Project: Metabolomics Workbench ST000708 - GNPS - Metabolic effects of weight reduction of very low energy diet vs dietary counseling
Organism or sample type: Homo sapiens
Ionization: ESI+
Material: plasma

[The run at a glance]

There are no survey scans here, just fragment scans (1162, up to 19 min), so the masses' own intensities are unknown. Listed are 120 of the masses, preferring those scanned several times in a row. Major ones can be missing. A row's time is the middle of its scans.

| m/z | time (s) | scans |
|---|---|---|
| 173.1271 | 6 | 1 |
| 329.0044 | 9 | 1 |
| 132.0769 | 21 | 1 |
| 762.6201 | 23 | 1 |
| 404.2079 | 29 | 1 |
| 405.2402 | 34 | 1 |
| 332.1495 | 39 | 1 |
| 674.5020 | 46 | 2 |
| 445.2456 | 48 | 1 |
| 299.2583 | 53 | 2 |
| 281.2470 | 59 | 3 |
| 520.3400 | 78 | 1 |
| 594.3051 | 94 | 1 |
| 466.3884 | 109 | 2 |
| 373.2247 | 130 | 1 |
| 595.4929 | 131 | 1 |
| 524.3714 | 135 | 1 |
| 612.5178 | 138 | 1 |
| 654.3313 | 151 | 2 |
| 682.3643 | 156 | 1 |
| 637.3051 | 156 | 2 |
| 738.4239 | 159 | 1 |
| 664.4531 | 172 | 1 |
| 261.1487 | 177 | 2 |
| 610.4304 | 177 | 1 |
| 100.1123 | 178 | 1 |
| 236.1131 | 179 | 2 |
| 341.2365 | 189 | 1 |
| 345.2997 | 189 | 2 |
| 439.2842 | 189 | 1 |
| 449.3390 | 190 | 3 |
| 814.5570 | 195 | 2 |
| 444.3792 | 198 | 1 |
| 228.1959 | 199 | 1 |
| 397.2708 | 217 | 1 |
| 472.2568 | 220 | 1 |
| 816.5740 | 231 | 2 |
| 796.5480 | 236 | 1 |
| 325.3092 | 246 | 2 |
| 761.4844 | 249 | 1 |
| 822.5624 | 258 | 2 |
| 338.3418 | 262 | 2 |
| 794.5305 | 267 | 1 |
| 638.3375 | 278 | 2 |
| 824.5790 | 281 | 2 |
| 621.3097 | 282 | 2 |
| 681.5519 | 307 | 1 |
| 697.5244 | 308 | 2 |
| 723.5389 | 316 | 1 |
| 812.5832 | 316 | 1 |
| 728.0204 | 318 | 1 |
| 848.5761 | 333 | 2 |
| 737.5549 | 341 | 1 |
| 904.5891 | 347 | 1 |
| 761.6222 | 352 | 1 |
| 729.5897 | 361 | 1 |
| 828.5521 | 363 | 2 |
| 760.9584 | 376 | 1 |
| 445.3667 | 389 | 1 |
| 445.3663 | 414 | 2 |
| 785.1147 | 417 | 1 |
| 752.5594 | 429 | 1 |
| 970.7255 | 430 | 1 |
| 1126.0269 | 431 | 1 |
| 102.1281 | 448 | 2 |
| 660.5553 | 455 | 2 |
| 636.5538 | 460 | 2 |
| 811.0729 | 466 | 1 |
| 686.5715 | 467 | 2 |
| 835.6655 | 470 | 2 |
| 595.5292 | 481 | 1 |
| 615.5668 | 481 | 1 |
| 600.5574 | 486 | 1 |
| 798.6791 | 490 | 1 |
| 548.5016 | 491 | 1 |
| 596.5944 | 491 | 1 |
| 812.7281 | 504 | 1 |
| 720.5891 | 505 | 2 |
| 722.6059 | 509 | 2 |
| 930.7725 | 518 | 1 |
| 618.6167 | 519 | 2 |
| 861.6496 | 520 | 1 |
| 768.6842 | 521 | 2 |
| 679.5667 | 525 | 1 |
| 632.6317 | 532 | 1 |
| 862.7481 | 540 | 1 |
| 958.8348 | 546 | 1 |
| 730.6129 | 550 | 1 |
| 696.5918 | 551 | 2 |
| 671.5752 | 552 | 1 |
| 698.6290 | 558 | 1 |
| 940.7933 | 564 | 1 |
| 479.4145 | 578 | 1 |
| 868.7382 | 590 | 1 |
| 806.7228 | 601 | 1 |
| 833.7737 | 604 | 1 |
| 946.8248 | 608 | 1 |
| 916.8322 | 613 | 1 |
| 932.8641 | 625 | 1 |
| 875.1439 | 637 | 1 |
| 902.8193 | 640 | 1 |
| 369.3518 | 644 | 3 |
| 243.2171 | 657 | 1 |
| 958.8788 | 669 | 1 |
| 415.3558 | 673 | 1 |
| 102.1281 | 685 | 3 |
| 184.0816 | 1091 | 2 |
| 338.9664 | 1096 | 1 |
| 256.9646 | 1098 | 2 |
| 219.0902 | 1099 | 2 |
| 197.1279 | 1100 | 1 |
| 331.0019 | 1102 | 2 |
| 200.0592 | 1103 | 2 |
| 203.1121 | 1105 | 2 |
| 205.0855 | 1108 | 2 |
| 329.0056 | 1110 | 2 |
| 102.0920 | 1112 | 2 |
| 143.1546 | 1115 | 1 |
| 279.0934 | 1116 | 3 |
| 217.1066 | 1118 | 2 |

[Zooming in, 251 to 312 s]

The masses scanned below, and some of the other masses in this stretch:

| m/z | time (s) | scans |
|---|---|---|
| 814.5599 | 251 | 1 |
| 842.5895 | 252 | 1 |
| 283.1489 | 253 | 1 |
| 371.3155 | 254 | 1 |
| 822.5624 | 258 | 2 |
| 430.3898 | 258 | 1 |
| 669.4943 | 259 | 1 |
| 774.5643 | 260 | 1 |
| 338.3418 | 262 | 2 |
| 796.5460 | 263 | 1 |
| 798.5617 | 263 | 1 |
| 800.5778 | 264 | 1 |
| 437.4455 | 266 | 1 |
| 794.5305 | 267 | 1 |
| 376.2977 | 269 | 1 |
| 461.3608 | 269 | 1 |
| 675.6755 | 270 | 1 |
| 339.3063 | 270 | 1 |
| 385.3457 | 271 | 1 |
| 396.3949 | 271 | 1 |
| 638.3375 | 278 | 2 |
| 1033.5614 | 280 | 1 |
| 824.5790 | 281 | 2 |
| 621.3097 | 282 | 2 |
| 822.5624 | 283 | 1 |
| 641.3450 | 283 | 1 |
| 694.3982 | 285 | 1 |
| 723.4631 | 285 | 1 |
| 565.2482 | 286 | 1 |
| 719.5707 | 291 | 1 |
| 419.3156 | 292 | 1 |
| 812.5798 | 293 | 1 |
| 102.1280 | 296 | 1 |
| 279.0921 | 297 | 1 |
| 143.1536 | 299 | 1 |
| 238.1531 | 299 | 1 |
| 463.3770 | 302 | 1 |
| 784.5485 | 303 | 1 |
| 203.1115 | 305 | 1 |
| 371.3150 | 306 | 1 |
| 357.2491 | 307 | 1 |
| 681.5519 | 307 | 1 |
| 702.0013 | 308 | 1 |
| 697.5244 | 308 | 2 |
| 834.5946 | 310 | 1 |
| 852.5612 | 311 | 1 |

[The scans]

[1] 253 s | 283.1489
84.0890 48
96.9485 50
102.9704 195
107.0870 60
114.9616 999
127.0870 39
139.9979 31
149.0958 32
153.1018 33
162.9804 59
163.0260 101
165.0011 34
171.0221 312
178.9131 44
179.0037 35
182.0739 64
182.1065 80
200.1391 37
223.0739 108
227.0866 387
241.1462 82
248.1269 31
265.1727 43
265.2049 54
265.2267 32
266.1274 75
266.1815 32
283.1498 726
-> Likely formula C12H27O3PS ([M+H]+, ion C12H28O3PS+). Estimated probability 0.79.
Fragment ions: 283.1498 = precursor | 227.0866 = C8H20O3PS+ | 114.9616 = H4O3PS+
Possible structures for C12H27O3PS [M+H]+ (probability): CCCCOP(=S)(OCCCC)OCCCC 0.21 | CC(C)COP(=S)(OCC(C)C)OCC(C)C 0.05 | CCCCCCCCOP(O)(=S)OCCCC 0.04 | not listed 0.70

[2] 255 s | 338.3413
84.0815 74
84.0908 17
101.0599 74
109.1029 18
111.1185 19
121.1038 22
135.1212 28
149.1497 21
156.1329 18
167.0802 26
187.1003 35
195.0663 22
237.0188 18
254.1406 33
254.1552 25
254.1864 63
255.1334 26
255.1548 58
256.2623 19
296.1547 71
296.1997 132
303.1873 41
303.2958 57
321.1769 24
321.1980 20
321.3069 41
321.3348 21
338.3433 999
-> Best ion formula, uncertain: C22H44NO+. This scan alone may not settle the call.

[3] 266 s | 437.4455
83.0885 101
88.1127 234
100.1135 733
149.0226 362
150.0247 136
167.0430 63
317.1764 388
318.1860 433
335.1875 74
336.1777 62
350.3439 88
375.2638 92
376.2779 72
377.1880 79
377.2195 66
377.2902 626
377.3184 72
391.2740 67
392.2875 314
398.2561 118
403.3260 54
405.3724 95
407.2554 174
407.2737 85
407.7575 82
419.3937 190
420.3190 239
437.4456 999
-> Best ion formula, uncertain: C28H57N2O+. This scan alone may not settle the call.

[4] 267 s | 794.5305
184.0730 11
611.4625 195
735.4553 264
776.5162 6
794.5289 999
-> Probably PC 34:3;O, C42H78NO9P, as [M+Na]+. Estimated probability 0.82.
Fragment ions: 794.5289 = precursor | 735.4553 = C39H69NaO9P+

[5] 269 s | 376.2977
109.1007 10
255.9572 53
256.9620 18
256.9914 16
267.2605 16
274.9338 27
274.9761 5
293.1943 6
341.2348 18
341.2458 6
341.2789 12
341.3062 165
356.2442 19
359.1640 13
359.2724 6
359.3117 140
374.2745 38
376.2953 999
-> Composition C22H43KNO+; not identified further. Another ion of the same compound would help confirm this.

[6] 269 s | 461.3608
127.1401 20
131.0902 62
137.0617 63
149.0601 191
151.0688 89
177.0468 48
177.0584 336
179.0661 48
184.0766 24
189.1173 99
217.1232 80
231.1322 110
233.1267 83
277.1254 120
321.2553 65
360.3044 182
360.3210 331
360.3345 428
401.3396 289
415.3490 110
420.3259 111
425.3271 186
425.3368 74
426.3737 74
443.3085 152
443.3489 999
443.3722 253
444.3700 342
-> Losses from the precursor: H2O to 443.3489, C2H4O2 to 401.3396.

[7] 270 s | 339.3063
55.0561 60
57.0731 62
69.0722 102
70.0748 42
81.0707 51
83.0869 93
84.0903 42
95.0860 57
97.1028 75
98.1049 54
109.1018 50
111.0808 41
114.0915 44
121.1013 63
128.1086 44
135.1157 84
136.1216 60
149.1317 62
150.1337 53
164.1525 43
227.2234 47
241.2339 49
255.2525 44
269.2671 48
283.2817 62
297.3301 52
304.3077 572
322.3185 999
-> Small ions: 121.1013 C9H13+, 95.0860 C7H11+, 81.0707 C6H9+.

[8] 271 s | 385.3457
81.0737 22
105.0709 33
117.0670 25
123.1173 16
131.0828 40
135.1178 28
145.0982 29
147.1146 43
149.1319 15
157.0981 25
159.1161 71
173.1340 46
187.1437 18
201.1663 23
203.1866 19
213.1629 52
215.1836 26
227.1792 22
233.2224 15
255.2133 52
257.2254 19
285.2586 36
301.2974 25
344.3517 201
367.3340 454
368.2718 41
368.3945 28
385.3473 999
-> Likely formula C27H44O ([M+H]+, ion C27H45O+). Estimated probability 0.76.
Fragment ions: 385.3473 = precursor | 367.3340 = C27H43+ | 285.2586 = C21H33+ | 257.2254 = C19H29+ | 227.1792 = C17H23+ | 213.1629 = C16H21+ | 159.1161 = C12H15+ | 135.1178 = C10H15+ | 105.0709 = C8H9+

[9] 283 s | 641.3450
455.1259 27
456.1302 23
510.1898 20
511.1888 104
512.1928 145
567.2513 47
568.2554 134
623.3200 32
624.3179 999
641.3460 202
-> Losses from the precursor: NH3 to 624.3179. Formula candidates: C26H54N2NaO14+ 0.08.

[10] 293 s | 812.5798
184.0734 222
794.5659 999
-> Likely formula C45H82NO9P ([M+H]+, ion C45H83NO9P+). This scan alone may not settle the call. Estimated probability 0.79.
Fragment ions: 794.5659 = C45H81NO8P+ | 184.0734 = C5H15NO4P+

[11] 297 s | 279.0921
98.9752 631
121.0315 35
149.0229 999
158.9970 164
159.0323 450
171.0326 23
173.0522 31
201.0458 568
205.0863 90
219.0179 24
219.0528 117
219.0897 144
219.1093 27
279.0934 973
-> Composition C18H16OP+; not identified further. Some main peaks are unassigned, so the spectrum may be mixed.

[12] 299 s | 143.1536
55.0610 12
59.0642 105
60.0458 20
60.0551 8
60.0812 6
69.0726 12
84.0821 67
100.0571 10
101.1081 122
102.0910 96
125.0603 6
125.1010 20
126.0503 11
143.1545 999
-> Best ion formula, uncertain: C8H19N2+. Another ion of the same compound would help confirm this.

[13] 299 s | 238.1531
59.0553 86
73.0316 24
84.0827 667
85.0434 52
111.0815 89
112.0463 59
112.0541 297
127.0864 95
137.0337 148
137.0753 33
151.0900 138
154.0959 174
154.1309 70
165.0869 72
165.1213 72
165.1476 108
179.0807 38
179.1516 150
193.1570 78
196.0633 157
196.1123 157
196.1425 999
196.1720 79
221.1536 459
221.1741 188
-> Losses from the precursor: C2H2O to 196.1425. Small ions: 111.0815 C7H11O+.

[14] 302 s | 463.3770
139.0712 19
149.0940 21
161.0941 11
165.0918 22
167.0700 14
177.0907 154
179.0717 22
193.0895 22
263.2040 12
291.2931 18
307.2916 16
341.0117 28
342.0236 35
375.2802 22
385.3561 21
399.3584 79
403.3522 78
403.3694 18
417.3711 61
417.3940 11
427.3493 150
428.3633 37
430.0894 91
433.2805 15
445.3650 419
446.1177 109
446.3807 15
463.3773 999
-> Best ion formula, uncertain: C29H51O4+. This scan alone may not settle the call. Estimated probability 0.73.
Fragment ions: 463.3773 = precursor | 445.3650 = C29H49O3+ | 417.3711 = C28H49O2+ | 177.0907 = C11H13O2+ | 165.0918 = C10H13O2+
Possible structures for C29H50O4 [M+H]+ (probability): Alpha-Tocospiro A, CC(=O)C1(O)C(C)=C(C)C(=O)C12CCC(C)(CCCC(C)CCCC(C)CCCC(C)C)O2 0.13 | CC(=O)C12OC(C)(CCCC(C)CCCC(C)CCCC(C)C)CCC1(O)C(=O)C(C)=C2C 0.10 | CC1=C(C)C(=O)C2(CCC(C)(O)CCCC(C)CCCC(C)CCCC(C)C)OC2(C)C1=O 0.06 | not listed 0.71

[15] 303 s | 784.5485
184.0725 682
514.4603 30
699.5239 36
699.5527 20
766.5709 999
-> Best ion formula, uncertain: C43H79NO9P+.

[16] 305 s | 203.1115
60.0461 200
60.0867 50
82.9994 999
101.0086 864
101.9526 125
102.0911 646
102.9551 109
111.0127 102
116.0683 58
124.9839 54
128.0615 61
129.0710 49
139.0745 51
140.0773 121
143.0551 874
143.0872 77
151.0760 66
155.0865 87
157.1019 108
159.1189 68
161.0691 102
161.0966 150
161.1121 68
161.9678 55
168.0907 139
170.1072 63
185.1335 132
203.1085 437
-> Unassigned.

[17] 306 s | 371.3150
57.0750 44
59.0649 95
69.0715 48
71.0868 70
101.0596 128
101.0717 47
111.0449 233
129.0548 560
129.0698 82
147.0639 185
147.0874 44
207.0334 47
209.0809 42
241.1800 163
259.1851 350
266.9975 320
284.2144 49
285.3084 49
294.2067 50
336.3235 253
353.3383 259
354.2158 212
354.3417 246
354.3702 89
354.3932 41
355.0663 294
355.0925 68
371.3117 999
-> Small ions: 129.0698 C10H9+, 111.0449 C6H7O2+, 101.0717 C4H9N2O+.

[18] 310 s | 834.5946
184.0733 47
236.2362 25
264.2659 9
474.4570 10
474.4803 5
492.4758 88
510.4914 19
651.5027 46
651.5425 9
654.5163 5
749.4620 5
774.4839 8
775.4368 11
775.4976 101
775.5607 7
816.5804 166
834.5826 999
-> A weak lead: Hex2Cer 32:1;O2, C44H83NO13, [M+H]+. Estimated probability 0.52.
Fragment ions: 816.5804 = C44H82NO12+ | 651.5425 = C36H75O9+ | 651.5027 = C35H71O10+ | 510.4914 = C32H64NO3+ | 492.4758 = C32H62NO2+ | 236.2362 = C16H30N+

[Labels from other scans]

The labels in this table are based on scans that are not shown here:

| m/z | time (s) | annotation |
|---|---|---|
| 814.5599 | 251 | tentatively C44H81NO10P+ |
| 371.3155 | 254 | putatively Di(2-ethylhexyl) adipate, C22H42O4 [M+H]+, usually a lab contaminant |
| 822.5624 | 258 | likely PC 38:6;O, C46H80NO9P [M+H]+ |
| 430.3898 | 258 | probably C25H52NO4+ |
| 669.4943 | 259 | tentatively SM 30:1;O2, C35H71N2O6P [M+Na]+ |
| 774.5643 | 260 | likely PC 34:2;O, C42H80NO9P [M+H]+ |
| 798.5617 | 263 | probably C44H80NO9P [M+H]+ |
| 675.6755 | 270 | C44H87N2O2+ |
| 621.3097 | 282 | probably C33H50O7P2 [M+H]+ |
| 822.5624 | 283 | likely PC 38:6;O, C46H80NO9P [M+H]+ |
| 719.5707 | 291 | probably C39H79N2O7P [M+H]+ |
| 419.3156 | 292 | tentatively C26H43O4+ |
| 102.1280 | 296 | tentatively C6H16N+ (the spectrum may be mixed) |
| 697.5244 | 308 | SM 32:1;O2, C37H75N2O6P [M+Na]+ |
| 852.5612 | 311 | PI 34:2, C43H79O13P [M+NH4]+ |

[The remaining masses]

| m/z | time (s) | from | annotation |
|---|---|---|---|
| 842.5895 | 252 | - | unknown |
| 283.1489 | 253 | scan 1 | probably C12H27O3PS [M+H]+ |
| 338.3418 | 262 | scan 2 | tentatively C22H44NO+ |
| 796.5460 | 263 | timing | probably [M+Na]+ of the molecule that gives 774.5643 (likely PC 34:2;O) |
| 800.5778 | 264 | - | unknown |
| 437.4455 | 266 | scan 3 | tentatively C28H57N2O+ |
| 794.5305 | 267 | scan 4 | likely PC 34:3;O, C42H78NO9P [M+Na]+ |
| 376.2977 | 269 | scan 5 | probably C22H43KNO+ |
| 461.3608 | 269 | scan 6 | unknown |
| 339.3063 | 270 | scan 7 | unknown |
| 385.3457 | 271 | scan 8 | probably C27H44O [M+H]+ |
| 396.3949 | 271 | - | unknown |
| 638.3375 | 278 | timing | probably [M+NH4]+ of the molecule that gives 621.3097 (C33H50O7P2) |
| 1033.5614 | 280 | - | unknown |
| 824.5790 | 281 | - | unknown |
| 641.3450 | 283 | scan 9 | unknown |
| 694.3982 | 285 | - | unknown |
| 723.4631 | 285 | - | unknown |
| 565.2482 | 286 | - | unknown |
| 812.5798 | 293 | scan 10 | probably C45H82NO9P [M+H]+ |
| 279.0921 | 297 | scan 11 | probably C18H16OP+ (the spectrum may be mixed) |
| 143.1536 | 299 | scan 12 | tentatively C8H19N2+ |
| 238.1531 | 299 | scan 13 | unknown |
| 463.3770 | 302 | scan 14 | tentatively C29H51O4+ |
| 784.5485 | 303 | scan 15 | tentatively C43H79NO9P+ |
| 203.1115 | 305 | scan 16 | unknown |
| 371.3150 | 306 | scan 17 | unknown |
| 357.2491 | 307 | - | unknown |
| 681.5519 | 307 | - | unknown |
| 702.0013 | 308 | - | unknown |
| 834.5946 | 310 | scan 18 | tentatively Hex2Cer 32:1;O2, C44H83NO13 [M+H]+ |

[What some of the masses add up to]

- At 260 s, 2 masses probably come from one molecule, likely PC 34:2;O (C42H80NO9P): 774.5643 [M+H]+ and 796.5460 [M+Na]+.
- At 282 s, 2 masses probably come from one molecule, C33H50O7P2: 621.3097 [M+H]+ and 638.3375 [M+NH4]+.